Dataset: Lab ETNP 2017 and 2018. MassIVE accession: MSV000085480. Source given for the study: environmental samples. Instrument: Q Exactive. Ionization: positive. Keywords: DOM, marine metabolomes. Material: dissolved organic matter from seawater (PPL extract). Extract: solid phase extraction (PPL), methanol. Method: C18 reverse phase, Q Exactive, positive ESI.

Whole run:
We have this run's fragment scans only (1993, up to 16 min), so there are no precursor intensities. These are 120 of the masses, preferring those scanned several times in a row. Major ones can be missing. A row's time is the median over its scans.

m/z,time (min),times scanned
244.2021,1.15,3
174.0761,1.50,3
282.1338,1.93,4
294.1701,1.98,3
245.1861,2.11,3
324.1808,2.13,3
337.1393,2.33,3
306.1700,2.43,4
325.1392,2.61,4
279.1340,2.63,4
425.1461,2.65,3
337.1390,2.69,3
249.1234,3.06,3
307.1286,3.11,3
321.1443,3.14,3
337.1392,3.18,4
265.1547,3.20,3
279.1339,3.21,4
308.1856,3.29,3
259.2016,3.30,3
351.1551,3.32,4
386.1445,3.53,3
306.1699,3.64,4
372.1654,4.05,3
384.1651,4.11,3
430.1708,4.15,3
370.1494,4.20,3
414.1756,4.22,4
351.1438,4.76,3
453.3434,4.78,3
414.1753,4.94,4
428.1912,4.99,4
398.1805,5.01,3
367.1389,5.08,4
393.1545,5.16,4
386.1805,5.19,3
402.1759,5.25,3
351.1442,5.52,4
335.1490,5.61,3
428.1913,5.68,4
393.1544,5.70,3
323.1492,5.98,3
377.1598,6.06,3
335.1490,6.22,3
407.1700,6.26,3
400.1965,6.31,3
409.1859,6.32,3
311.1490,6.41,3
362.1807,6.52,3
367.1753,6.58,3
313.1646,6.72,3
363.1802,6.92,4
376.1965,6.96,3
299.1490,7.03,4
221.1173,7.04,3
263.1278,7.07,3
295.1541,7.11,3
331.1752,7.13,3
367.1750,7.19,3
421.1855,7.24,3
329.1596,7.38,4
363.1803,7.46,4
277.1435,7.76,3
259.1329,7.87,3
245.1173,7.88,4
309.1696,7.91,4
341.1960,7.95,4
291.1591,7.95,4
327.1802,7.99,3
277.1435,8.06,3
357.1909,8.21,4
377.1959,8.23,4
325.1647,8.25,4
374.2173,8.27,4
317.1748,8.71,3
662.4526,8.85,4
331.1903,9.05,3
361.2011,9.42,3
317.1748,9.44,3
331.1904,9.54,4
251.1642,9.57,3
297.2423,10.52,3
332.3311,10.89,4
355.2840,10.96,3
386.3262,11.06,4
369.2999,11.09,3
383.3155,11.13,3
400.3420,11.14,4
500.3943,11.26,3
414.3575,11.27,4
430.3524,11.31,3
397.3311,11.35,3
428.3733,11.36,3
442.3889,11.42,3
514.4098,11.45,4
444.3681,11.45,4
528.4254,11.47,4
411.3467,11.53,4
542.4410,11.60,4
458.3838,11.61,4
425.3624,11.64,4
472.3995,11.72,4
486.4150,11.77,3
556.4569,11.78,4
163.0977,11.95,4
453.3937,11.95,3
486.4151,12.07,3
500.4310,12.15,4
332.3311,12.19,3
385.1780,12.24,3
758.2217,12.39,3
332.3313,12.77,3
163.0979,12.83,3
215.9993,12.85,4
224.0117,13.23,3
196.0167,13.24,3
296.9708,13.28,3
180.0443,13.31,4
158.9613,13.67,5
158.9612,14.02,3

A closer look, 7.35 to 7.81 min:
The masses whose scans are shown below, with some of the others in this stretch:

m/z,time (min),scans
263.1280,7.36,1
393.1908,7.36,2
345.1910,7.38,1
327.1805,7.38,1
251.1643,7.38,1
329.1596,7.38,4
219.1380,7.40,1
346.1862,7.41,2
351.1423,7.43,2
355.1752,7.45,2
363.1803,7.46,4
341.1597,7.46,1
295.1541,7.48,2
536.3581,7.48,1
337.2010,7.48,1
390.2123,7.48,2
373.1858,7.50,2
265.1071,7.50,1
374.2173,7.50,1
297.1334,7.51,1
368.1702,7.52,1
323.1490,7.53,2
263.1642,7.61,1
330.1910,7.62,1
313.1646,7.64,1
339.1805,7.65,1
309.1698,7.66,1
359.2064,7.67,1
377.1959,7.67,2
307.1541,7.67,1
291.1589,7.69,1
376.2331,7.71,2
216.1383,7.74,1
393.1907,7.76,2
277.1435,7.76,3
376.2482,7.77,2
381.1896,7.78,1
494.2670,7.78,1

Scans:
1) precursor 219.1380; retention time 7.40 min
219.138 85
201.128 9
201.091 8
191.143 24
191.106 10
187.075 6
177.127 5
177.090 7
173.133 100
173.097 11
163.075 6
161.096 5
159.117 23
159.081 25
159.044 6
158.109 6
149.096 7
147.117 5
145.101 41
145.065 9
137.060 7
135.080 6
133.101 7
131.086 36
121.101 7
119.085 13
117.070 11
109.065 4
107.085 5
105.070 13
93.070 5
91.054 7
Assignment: Ion formula C14H19O2+; adduct and structure open. Estimated probability 1.00.
Peaks: 219.138 C14H19O2+ precursor; 201.128 C14H17O+ (H2O lost); 191.143 C13H19O+ (CO lost); 191.106 C12H15O2+ (C2H4 lost); 177.127 C12H17O+ (C2H2O lost); 177.090 C11H13O2+ (C3H6 lost); 173.133 C13H17+ (CH2O2 lost); 163.075 C10H11O2+ (C4H8 lost); 161.096 C11H13O+ (C3H6O lost); 159.117 C12H15+ (C2H4O2 lost); 159.081 C11H11O+ (C3H8O lost); 149.096 C10H13O+ (C4H6O lost); 147.117 C11H15+ (C3H4O2 lost); 145.101 C11H13+ (C3H6O2 lost); 145.065 C10H9O+ (C4H10O lost); 137.060 C8H9O2+ (C6H10 lost); 135.080 C9H11O+ (C5H8O lost); 133.101 C10H13+ (C4H6O2 lost); 131.086 C10H11+ (C4H8O2 lost); 121.101 C9H13+ (C5H6O2 lost); 119.085 C9H11+ (C5H8O2 lost); 117.070 C9H9+ (C5H10O2 lost); 109.065 C7H9O+ (C7H10O lost); 107.085 C8H11+ (C6H8O2 lost); 105.070 C8H9+ (C6H10O2 lost); 93.070 C7H9+ (C7H10O2 lost); 91.054 C7H7+ (C7H12O2 lost)

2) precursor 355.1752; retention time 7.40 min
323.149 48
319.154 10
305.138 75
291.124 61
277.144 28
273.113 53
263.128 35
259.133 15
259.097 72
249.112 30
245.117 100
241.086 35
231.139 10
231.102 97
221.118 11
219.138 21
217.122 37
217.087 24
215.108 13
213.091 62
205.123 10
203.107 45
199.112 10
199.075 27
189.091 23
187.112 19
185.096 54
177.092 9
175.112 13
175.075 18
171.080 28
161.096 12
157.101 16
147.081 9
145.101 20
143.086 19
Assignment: C18H27O7+; most likely C18H26O7 as [M+H]+. No structure assigned. Estimated probability 0.94.
Peaks: 323.149 C17H23O6+ (CH4O lost); 319.154 C18H23O5+ (2 H2O lost); 305.138 C17H21O5+; 291.124 C16H19O5+; 277.144 C16H21O4+ (C2H6O3 lost); 273.113 C16H17O4+; 263.128 C15H19O4+ (C3H8O3 lost); 259.133 C16H19O3+; 259.097 C15H15O4+; 249.112 C14H17O4+ (C4H10O3 lost); 245.117 C15H17O3+; 241.086 C15H13O3+; 231.139 C15H19O2+ (C3H8O5 lost); 221.118 C13H17O3+ (C5H10O4 lost); 219.138 C14H19O2+ (C4H8O5 lost); 217.122 C14H17O2+ (C4H10O5 lost); 205.123 C13H17O2+ (C5H10O5 lost); 203.107 C13H15O2+ (C5H12O5 lost); 189.091 C12H13O2+ (C6H14O5 lost); 187.112 C13H15O+ (C5H12O6 lost); 185.096 C13H13O+; 177.092 C11H13O2+ (C7H14O5 lost); 175.112 C12H15O+ (C6H12O6 lost); 175.075 C11H11O2+ (C7H16O5 lost); 171.080 C12H11O+; 161.096 C11H13O+ (C7H14O6 lost); 157.101 C12H13+ (C6H14O7 lost); 147.081 C10H11O+; 145.101 C11H13+; 143.086 C11H11+

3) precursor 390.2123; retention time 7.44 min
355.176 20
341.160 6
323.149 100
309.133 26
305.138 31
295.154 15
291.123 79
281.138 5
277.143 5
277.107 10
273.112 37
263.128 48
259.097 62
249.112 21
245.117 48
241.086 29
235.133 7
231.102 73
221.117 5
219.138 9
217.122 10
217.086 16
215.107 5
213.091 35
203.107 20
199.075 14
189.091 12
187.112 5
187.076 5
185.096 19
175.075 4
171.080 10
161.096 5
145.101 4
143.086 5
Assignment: C18H32NO8+; most likely C18H28O8 as [M+NH4]+. No structure assigned. Estimated probability 0.93.
Peaks: 355.176 C18H27O7+ (H2O + NH3 lost); 341.160 C17H25O7+; 323.149 C17H23O6+; 309.133 C16H21O6+; 305.138 C17H21O5+; 295.154 C16H23O5+; 291.123 C16H19O5+; 281.138 C15H21O5+; 277.143 C16H21O4+; 277.107 C15H17O5+; 273.112 C16H17O4+; 263.128 C15H19O4+; 259.097 C15H15O4+; 245.117 C15H17O3+; 213.091 C14H13O2+; 203.107 C13H15O2+; 199.075 C13H11O2+; 189.091 C12H13O2+; 187.112 C13H15O+; 187.076 C12H11O2+; 185.096 C13H13O+; 175.075 C11H11O2+; 171.080 C12H11O+; 161.096 C11H13O+; 145.101 C11H13+; 143.086 C11H11+

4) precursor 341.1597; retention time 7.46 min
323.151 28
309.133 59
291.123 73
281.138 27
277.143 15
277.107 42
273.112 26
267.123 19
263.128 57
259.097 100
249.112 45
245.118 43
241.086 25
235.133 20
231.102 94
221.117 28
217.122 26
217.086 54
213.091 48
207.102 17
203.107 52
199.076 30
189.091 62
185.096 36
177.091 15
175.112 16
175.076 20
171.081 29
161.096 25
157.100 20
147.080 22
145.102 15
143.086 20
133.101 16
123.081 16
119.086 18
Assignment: C17H25O7+; most likely C17H24O7 as [M+H]+. No structure assigned. Estimated probability 0.96.
Peaks: 309.133 C16H21O6+ (CH4O lost); 291.123 C16H19O5+; 281.138 C15H21O5+ (C2H4O2 lost); 277.143 C16H21O4+ (CH2O2 + H2O lost); 277.107 C15H17O5+; 273.112 C16H17O4+; 267.123 C14H19O5+ (C3H6O2 lost); 263.128 C15H19O4+ (C2H6O3 lost); 259.097 C15H15O4+; 249.112 C14H17O4+ (C3H8O3 lost); 245.118 C15H17O3+; 241.086 C15H13O3+; 235.133 C14H19O3+ (C3H6O4 lost); 231.102 C14H15O3+; 221.117 C13H17O3+ (C4H8O4 lost); 217.122 C14H17O2+ (C3H8O5 lost); 213.091 C14H13O2+; 207.102 C12H15O3+ (C5H10O4 lost); 203.107 C13H15O2+ (C4H10O5 lost); 189.091 C12H13O2+ (C5H12O5 lost); 185.096 C13H13O+; 177.091 C11H13O2+ (C6H12O5 lost); 175.112 C12H15O+ (C5H10O6 lost); 175.076 C11H11O2+ (C6H14O5 lost); 171.081 C12H11O+; 161.096 C11H13O+ (C6H12O6 lost); 157.100 C12H13+ (C5H12O7 lost); 147.080 C10H11O+ (C7H14O6 lost); 145.102 C11H13+ (C6H12O7 lost); 143.086 C11H11+ (C6H14O7 lost); 133.101 C10H13+; 123.081 C8H11O+; 119.086 C9H11+

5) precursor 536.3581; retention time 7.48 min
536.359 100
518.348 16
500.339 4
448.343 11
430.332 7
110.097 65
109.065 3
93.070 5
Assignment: Ion formula C30H50NO7+; adduct and structure open. Estimated probability 0.99.
Peaks: 536.359 C30H50NO7+ precursor; 518.348 C30H48NO6+ (H2O lost); 448.343 C27H46NO4+ (C3H4O3 lost); 430.332 C27H44NO3+ (C3H6O4 lost); 110.097 C7H12N+; 109.065 C7H9O+; 93.070 C7H9+

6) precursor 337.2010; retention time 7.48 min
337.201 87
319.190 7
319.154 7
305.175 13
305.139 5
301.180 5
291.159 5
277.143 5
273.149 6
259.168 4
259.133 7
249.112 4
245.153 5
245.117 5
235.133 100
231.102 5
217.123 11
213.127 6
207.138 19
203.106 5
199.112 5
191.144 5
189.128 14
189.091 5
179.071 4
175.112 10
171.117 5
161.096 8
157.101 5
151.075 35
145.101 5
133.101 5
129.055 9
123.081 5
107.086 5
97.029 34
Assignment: Ion formula C19H29O5+; adduct and structure open. Estimated probability 1.00.
Peaks: 337.201 C19H29O5+ precursor; 319.190 C19H27O4+ (H2O lost); 305.175 C18H25O4+ (CH4O lost); 301.180 C19H25O3+ (2 H2O lost); 291.159 C17H23O4+ (C2H6O lost); 277.143 C16H21O4+ (C3H8O lost); 273.149 C17H21O3+; 259.168 C17H23O2+ (C2H6O3 lost); 259.133 C16H19O3+; 249.112 C14H17O4+ (C5H12O lost); 245.153 C16H21O2+ (C3H8O3 lost); 235.133 C14H19O3+ (C5H10O2 lost); 217.123 C14H17O2+ (C5H12O3 lost); 207.138 C13H19O2+ (C6H10O3 lost); 203.106 C13H15O2+ (C6H14O3 lost); 191.144 C13H19O+ (C6H10O4 lost); 189.128 C13H17O+ (C6H12O4 lost); 189.091 C12H13O2+ (C7H16O3 lost); 179.071 C10H11O3+ (C9H18O2 lost); 175.112 C12H15O+ (C7H14O4 lost); 171.117 C13H15+ (C6H14O5 lost); 161.096 C11H13O+ (C8H16O4 lost); 157.101 C12H13+ (C7H16O5 lost); 151.075 C9H11O2+ (C10H18O3 lost); 145.101 C11H13+ (C8H16O5 lost); 133.101 C10H13+; 129.055 C6H9O3+; 123.081 C8H11O+; 107.086 C8H11+; 97.029 C5H5O2+

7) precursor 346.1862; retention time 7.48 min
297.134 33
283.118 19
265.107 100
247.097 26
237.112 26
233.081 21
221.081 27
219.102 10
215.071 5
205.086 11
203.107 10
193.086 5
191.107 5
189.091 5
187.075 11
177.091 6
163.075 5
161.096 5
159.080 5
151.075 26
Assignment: C16H28NO7+; most likely C16H24O7 as [M+NH4]+. No structure assigned. Estimated probability 0.99.
Peaks: 297.134 C15H21O6+; 283.118 C14H19O6+; 265.107 C14H17O5+; 247.097 C14H15O4+; 237.112 C13H17O4+; 233.081 C13H13O4+; 219.102 C13H15O3+; 215.071 C13H11O3+; 203.107 C13H15O2+; 189.091 C12H13O2+; 187.075 C12H11O2+; 177.091 C11H13O2+; 163.075 C10H11O2+; 161.096 C11H13O+; 159.080 C11H11O+; 151.075 C9H11O2+ (C7H17NO5 lost)

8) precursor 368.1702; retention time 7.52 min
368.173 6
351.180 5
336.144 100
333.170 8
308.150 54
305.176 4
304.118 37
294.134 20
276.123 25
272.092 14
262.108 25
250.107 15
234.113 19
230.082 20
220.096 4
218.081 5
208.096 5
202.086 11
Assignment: Tentative composition C18H26NO7+. Estimated probability 0.90.
Peaks: 368.173 C18H26NO7+ precursor; 336.144 C17H22NO6+ (CH4O lost); 308.150 C16H22NO5+ (C2H4O2 lost); 304.118 C16H18NO5+; 294.134 C15H20NO5+ (C3H6O2 lost); 276.123 C15H18NO4+ (C3H8O3 lost); 272.092 C15H14NO4+; 262.108 C14H16NO4+ (C4H10O3 lost); 250.107 C13H16NO4+ (C5H10O3 lost); 234.113 C13H16NO3+ (C5H10O4 lost); 220.096 C12H14NO3+ (C6H12O4 lost); 218.081 C12H12NO3+ (C6H14O4 lost); 208.096 C11H14NO3+ (C7H12O4 lost); 202.086 C12H12NO2+ (C6H14O5 lost)

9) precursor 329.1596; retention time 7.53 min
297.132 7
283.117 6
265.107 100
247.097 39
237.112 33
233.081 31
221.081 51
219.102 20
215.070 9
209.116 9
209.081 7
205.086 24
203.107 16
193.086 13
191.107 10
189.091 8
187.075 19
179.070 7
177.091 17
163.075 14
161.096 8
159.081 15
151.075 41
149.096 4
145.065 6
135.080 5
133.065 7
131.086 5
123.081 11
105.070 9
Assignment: Elutes with scan 7, and together they fit one molecule, C16H24O7, as [M+NH4]+ there and [M+H]+ here. So this ion is probably C16H25O7+.
Peaks: 283.117 C14H19O6+ (C2H6O lost); 265.107 C14H17O5+; 247.097 C14H15O4+; 237.112 C13H17O4+ (C3H8O3 lost); 233.081 C13H13O4+; 219.102 C13H15O3+; 215.070 C13H11O3+; 209.081 C11H13O4+ (C5H12O3 lost); 203.107 C13H15O2+; 193.086 C11H13O3+ (C5H12O4 lost); 191.107 C12H15O2+ (C4H10O5 lost); 179.070 C10H11O3+ (C6H14O4 lost); 177.091 C11H13O2+ (C5H12O5 lost); 163.075 C10H11O2+ (C6H14O5 lost); 161.096 C11H13O+ (C5H12O6 lost); 159.081 C11H11O+; 151.075 C9H11O2+ (C7H14O5 lost); 149.096 C10H13O+ (C6H12O6 lost); 145.065 C10H9O+; 135.080 C9H11O+ (C7H14O6 lost); 133.065 C9H9O+ (C7H16O6 lost); 131.086 C10H11+ (C6H14O7 lost); 123.081 C8H11O+; 105.070 C8H9+

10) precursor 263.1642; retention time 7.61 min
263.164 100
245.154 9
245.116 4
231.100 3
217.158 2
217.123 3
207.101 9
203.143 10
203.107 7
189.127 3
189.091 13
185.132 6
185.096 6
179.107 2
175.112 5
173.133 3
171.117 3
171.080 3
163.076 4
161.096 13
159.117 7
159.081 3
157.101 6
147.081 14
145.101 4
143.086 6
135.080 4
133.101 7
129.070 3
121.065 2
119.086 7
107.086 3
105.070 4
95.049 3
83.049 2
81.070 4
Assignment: Ion formula C16H23O3+; adduct and structure open. Estimated probability 1.00.
Peaks: 263.164 C16H23O3+ precursor; 245.154 C16H21O2+ (H2O lost); 217.158 C15H21O+ (CH2O2 lost); 217.123 C14H17O2+ (C2H6O lost); 207.101 C12H15O3+ (C4H8 lost); 203.143 C14H19O+ (C2H4O2 lost); 203.107 C13H15O2+ (C3H8O lost); 189.127 C13H17O+ (C3H6O2 lost); 189.091 C12H13O2+ (C4H10O lost); 185.132 C14H17+ (C2H6O3 lost); 185.096 C13H13O+; 179.107 C11H15O2+ (C5H8O lost); 175.112 C12H15O+ (C4H8O2 lost); 173.133 C13H17+ (C3H6O3 lost); 171.117 C13H15+ (C3H8O3 lost); 163.076 C10H11O2+ (C6H12O lost); 161.096 C11H13O+ (C5H10O2 lost); 159.117 C12H15+ (C4H8O3 lost); 159.081 C11H11O+ (C5H12O2 lost); 157.101 C12H13+ (C4H10O3 lost); 147.081 C10H11O+ (C6H12O2 lost); 145.101 C11H13+ (C5H10O3 lost); 143.086 C11H11+ (C5H12O3 lost); 135.080 C9H11O+ (C7H12O2 lost); 133.101 C10H13+ (C6H10O3 lost); 129.070 C10H9+ (C6H14O3 lost); 121.065 C8H9O+ (C8H14O2 lost); 119.086 C9H11+ (C7H12O3 lost); 107.086 C8H11+ (C8H12O3 lost); 105.070 C8H9+ (C8H14O3 lost); 95.049 C6H7O+ (C10H16O2 lost); 83.049 C5H7O+ (C11H16O2 lost); 81.070 C6H9+ (C10H14O3 lost)

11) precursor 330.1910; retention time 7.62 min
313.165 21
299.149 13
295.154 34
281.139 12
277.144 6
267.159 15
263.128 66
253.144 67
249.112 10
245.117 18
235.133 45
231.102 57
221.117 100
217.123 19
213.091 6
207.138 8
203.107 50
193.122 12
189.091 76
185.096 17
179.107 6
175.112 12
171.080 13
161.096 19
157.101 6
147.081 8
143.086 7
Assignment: C16H28NO6+; most likely C16H24O6 as [M+NH4]+. No structure assigned. Estimated probability 1.00.
Peaks: 313.165 C16H25O6+ (NH3 lost); 299.149 C15H23O6+ (CH5N lost); 295.154 C16H23O5+ (H2O + NH3 lost); 281.139 C15H21O5+; 277.144 C16H21O4+ (2 H2O + NH3 lost); 267.159 C15H23O4+ (CH5NO2 lost); 263.128 C15H19O4+; 253.144 C14H21O4+ (C2H7NO2 lost); 249.112 C14H17O4+; 245.117 C15H17O3+; 235.133 C14H19O3+; 231.102 C14H15O3+; 221.117 C13H17O3+; 217.123 C14H17O2+; 213.091 C14H13O2+; 207.138 C13H19O2+ (C3H9NO4 lost); 203.107 C13H15O2+; 193.122 C12H17O2+ (C4H11NO4 lost); 185.096 C13H13O+; 179.107 C11H15O2+ (C5H13NO4 lost); 175.112 C12H15O+; 171.080 C12H11O+; 161.096 C11H13O+; 157.101 C12H13+; 147.081 C10H11O+; 143.086 C11H11+

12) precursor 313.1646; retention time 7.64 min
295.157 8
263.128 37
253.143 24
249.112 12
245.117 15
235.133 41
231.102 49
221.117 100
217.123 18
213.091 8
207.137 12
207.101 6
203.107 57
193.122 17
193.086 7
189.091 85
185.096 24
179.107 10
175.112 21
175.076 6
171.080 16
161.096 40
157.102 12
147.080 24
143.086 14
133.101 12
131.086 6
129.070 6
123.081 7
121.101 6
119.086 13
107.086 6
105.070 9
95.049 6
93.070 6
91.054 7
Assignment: Appears at about the same time as scan 11, and the two masses fit one molecule, C16H24O6, as [M+NH4]+ there and [M+H]+ here. The ion is then C16H25O6+.
Peaks: 263.128 C15H19O4+; 249.112 C14H17O4+; 245.117 C15H17O3+; 235.133 C14H19O3+ (C2H6O3 lost); 231.102 C14H15O3+; 221.117 C13H17O3+ (C3H8O3 lost); 217.123 C14H17O2+; 213.091 C14H13O2+; 207.137 C13H19O2+ (C3H6O4 lost); 207.101 C12H15O3+ (C4H10O3 lost); 203.107 C13H15O2+; 193.122 C12H17O2+ (C4H8O4 lost); 193.086 C11H13O3+ (C5H12O3 lost); 185.096 C13H13O+; 179.107 C11H15O2+ (C5H10O4 lost); 175.112 C12H15O+ (C4H10O5 lost); 171.080 C12H11O+; 161.096 C11H13O+ (C5H12O5 lost); 157.102 C12H13+; 147.080 C10H11O+ (C6H14O5 lost); 143.086 C11H11+; 133.101 C10H13+ (C6H12O6 lost); 131.086 C10H11+ (C6H14O6 lost); 129.070 C10H9+; 123.081 C8H11O+ (C8H14O5 lost); 121.101 C9H13+ (C7H12O6 lost); 119.086 C9H11+ (C7H14O6 lost); 107.086 C8H11+; 105.070 C8H9+; 95.049 C6H7O+; 93.070 C7H9+; 91.054 C7H7+

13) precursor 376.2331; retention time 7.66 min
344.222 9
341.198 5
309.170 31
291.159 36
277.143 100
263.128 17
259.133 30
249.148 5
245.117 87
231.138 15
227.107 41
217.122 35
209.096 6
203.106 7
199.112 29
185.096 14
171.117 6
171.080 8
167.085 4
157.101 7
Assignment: C18H34NO7+; most likely C18H30O7 as [M+NH4]+. No structure assigned. Estimated probability 0.97.
Peaks: 309.170 C17H25O5+; 291.159 C17H23O4+; 277.143 C16H21O4+; 263.128 C15H19O4+; 259.133 C16H19O3+; 249.148 C15H21O3+; 245.117 C15H17O3+; 231.138 C15H19O2+; 203.106 C13H15O2+; 199.112 C14H15O+; 185.096 C13H13O+; 171.117 C13H15+; 171.080 C12H11O+; 167.085 C13H11+; 157.101 C12H13+

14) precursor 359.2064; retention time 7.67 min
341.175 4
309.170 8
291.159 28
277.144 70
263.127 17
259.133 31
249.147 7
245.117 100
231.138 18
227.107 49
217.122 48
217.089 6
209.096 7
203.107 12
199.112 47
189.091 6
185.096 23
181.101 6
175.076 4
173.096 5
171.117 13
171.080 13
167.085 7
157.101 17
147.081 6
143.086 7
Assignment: Comes out with scan 13, and the two masses fit one molecule, C18H30O7, as [M+NH4]+ there and [M+H]+ here. That would make the ion C18H31O7+.
Peaks: 309.170 C17H25O5+; 291.159 C17H23O4+; 277.144 C16H21O4+; 263.127 C15H19O4+; 259.133 C16H19O3+; 245.117 C15H17O3+; 231.138 C15H19O2+; 227.107 C15H15O2+; 189.091 C12H13O2+; 185.096 C13H13O+; 181.101 C14H13+; 175.076 C11H11O2+; 173.096 C12H13O+; 171.117 C13H15+; 171.080 C12H11O+; 167.085 C13H11+; 157.101 C12H13+; 147.081 C10H11O+; 143.086 C11H11+

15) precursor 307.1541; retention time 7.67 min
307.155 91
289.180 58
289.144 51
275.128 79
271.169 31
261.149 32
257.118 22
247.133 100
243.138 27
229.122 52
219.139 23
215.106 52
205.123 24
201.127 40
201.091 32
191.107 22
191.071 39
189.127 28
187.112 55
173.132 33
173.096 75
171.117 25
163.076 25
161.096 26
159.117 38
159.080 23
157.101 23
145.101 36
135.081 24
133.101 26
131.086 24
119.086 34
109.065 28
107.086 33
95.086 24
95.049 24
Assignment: Ion formula C17H23O5+; adduct and structure open. Estimated probability 1.00.
Peaks: 307.155 C17H23O5+ precursor; 289.144 C17H21O4+ (H2O lost); 275.128 C16H19O4+ (CH4O lost); 261.149 C16H21O3+ (CH2O2 lost); 257.118 C16H17O3+; 247.133 C15H19O3+ (C2H4O2 lost); 243.138 C16H19O2+ (CH2O2 + H2O lost); 229.122 C15H17O2+ (C2H6O3 lost); 219.139 C14H19O2+ (C3H4O3 lost); 215.106 C14H15O2+ (C3H8O3 lost); 205.123 C13H17O2+ (C4H6O3 lost); 201.127 C14H17O+ (C3H6O4 lost); 201.091 C13H13O2+ (C4H10O3 lost); 191.107 C12H15O2+ (C5H8O3 lost); 191.071 C11H11O3+ (C6H12O2 lost); 189.127 C13H17O+ (C4H6O4 lost); 187.112 C13H15O+ (C4H8O4 lost); 173.132 C13H17+ (C4H6O5 lost); 173.096 C12H13O+ (C5H10O4 lost); 171.117 C13H15+ (C4H8O5 lost); 163.076 C10H11O2+ (C7H12O3 lost); 161.096 C11H13O+ (C6H10O4 lost); 159.117 C12H15+ (C5H8O5 lost); 159.080 C11H11O+ (C6H12O4 lost); 157.101 C12H13+ (C5H10O5 lost); 145.101 C11H13+ (C6H10O5 lost); 135.081 C9H11O+ (C8H12O4 lost); 133.101 C10H13+ (C7H10O5 lost); 131.086 C10H11+ (C7H12O5 lost); 119.086 C9H11+ (C8H12O5 lost); 109.065 C7H9O+ (C10H14O4 lost); 107.086 C8H11+; 95.086 C7H11+; 95.049 C6H7O+

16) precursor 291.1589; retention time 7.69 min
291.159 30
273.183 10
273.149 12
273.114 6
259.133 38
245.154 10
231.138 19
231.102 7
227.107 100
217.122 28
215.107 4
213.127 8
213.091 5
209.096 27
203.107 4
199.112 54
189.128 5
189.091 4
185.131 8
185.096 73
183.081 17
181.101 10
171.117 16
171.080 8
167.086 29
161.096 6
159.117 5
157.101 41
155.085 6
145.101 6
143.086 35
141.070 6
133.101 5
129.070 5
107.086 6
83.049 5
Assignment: Ion formula C17H23O4+; adduct and structure open. Estimated probability 1.00.
Peaks: 291.159 C17H23O4+ precursor; 273.149 C17H21O3+ (H2O lost); 259.133 C16H19O3+ (CH4O lost); 245.154 C16H21O2+ (CH2O2 lost); 231.138 C15H19O2+ (C2H4O2 lost); 231.102 C14H15O3+ (C3H8O lost); 227.107 C15H15O2+; 217.122 C14H17O2+ (C3H6O2 lost); 215.107 C14H15O2+ (C3H8O2 lost); 213.127 C15H17O+ (C2H6O3 lost); 213.091 C14H13O2+; 209.096 C15H13O+; 203.107 C13H15O2+ (C4H8O2 lost); 199.112 C14H15O+ (C3H8O3 lost); 189.128 C13H17O+ (C4H6O3 lost); 189.091 C12H13O2+ (C5H10O2 lost); 185.096 C13H13O+ (C4H10O3 lost); 181.101 C14H13+; 171.117 C13H15+ (C4H8O4 lost); 171.080 C12H11O+ (C5H12O3 lost); 161.096 C11H13O+ (C6H10O3 lost); 159.117 C12H15+ (C5H8O4 lost); 157.101 C12H13+ (C5H10O4 lost); 155.085 C12H11+ (C5H12O4 lost); 145.101 C11H13+ (C6H10O4 lost); 143.086 C11H11+ (C6H12O4 lost); 141.070 C11H9+ (C6H14O4 lost); 133.101 C10H13+ (C7H10O4 lost); 129.070 C10H9+ (C7H14O4 lost); 107.086 C8H11+ (C9H12O4 lost); 83.049 C5H7O+

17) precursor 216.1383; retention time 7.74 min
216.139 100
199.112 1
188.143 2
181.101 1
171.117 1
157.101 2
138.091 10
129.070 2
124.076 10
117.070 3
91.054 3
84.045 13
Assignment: C14H18NO+; most likely C14H17NO as [M+H]+. No structure assigned. Estimated probability 0.87.
Candidates for C14H17NO [M+H]+, with the chance of each: 0.45 5-benzyl-1,2,5,6,7,8-hexahydropyrrolizin-3-one, O=C1CCC2CCC(Cc3ccccc3)N12; 0.55 none of these
Peaks: 216.139 C14H18NO+ precursor; 199.112 C14H15O+ (NH3 lost); 188.143 C13H18N+ (CO lost); 181.101 C14H13+ (H2O + NH3 lost); 171.117 C13H15+ (CH3NO lost); 157.101 C12H13+ (C2H5NO lost); 138.091 C8H12NO+ (C6H6 lost); 129.070 C10H9+ (C4H9NO lost); 124.076 C7H10NO+ (C7H8 lost); 117.070 C9H9+ (C5H9NO lost); 91.054 C7H7+ (C7H11NO lost); 84.045 C4H6NO+ (C10H12 lost)

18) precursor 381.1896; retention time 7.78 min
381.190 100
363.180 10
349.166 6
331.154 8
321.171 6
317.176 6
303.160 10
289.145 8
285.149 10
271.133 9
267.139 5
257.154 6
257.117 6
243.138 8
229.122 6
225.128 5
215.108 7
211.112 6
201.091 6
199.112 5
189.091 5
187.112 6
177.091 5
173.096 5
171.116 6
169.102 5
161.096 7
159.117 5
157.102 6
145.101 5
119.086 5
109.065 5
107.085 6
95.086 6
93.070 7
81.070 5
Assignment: Comes out with scan 13, and the two masses fit one molecule, C18H30O7, as [M+NH4]+ there and [M+Na]+ here. Going by this scan only: C20H29O7+; most likely C20H28O7 as [M+H]+. No structure assigned. Estimated probability 0.95.
Peaks: 381.190 C20H29O7+ precursor; 363.180 C20H27O6+ (H2O lost); 349.166 C19H25O6+ (CH4O lost); 331.154 C19H23O5+; 303.160 C18H23O4+ (C2H6O3 lost); 285.149 C18H21O3+; 271.133 C17H19O3+; 267.139 C18H19O2+; 257.154 C17H21O2+ (C3H8O5 lost); 243.138 C16H19O2+ (C4H10O5 lost); 229.122 C15H17O2+ (C5H12O5 lost); 215.108 C14H15O2+ (C6H14O5 lost); 201.091 C13H13O2+ (C7H16O5 lost); 199.112 C14H15O+ (C6H14O6 lost); 189.091 C12H13O2+ (C8H16O5 lost); 187.112 C13H15O+ (C7H14O6 lost); 177.091 C11H13O2+; 173.096 C12H13O+; 171.116 C13H15+; 169.102 C13H13+; 161.096 C11H13O+; 159.117 C12H15+; 157.102 C12H13+; 145.101 C11H13+; 119.086 C9H11+; 109.065 C7H9O+; 107.085 C8H11+; 95.086 C7H11+; 93.070 C7H9+; 81.070 C6H9+

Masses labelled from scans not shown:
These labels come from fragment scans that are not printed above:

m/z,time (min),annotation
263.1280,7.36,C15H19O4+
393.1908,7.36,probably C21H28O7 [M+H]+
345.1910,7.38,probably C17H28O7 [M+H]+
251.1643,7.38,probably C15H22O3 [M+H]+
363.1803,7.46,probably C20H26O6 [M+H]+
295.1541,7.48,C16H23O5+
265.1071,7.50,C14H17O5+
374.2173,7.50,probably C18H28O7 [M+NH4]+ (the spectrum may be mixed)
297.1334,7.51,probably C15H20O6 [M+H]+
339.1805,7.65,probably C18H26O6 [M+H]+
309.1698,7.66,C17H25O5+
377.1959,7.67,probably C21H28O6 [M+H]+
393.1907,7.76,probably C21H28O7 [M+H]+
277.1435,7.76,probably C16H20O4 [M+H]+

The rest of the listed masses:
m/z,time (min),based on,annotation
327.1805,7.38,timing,probably [M+H-H2O]+ of the molecule that gives 345.1910 (C17H28O7)
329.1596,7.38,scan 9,probably C16H24O7 [M+H]+
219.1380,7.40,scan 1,C14H19O2+
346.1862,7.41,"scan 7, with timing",probably [M+NH4]+ of the molecule that gives 329.1596 (C16H24O7)
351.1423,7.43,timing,probably [M+Na]+ of the molecule that gives 329.1596 (C16H24O7)
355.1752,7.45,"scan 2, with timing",probably [M+H-H2O]+ of the molecule that gives 390.2123 (C18H28O8)
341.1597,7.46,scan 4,probably C17H24O7 [M+H]+
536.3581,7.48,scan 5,C30H50NO7+
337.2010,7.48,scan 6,C19H29O5+
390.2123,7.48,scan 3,probably C18H28O8 [M+NH4]+
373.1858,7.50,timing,probably [M+H]+ of the molecule that gives 390.2123 (C18H28O8)
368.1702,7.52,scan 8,tentatively C18H26NO7+
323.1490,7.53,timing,probably [M+H-H2O]+ of the molecule that gives 341.1597 (C17H24O7)
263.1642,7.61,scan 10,C16H23O3+
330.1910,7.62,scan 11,probably C16H24O6 [M+NH4]+
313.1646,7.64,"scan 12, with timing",probably [M+H]+ of the molecule that gives 330.1910 (C16H24O6)
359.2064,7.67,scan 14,probably C18H30O7 [M+H]+
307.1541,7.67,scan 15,C17H23O5+
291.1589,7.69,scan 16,C17H23O4+
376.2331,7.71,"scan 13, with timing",probably [M+NH4]+ of the molecule that gives 359.2064 (C18H30O7)
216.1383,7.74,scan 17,probably C14H17NO [M+H]+
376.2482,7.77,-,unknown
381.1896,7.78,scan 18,probably C20H28O7 [M+H]+
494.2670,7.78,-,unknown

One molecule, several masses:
- At 7.38 min, 2 masses probably come from one molecule, C17H28O7: 345.1910 [M+H]+ and 327.1805 [M+H-H2O]+.
- At 7.38 min, 3 masses probably come from one molecule, C16H24O7: 329.1596 [M+H]+, 351.1423 [M+Na]+ and 346.1862 [M+NH4]+.
- At 7.46 min, 2 masses probably come from one molecule, C17H24O7: 341.1597 [M+H]+ and 323.1490 [M+H-H2O]+.
- At 7.48 min, 3 masses probably come from one molecule, C18H28O8: 390.2123 [M+NH4]+, 373.1858 [M+H]+ and 355.1752 [M+H-H2O]+.
- At 7.62 min, 2 masses probably come from one molecule, C16H24O6: 330.1910 [M+NH4]+ and 313.1646 [M+H]+.
- At 7.67 min, 2 masses probably come from one molecule, C18H30O7: 359.2064 [M+H]+ and 376.2331 [M+NH4]+.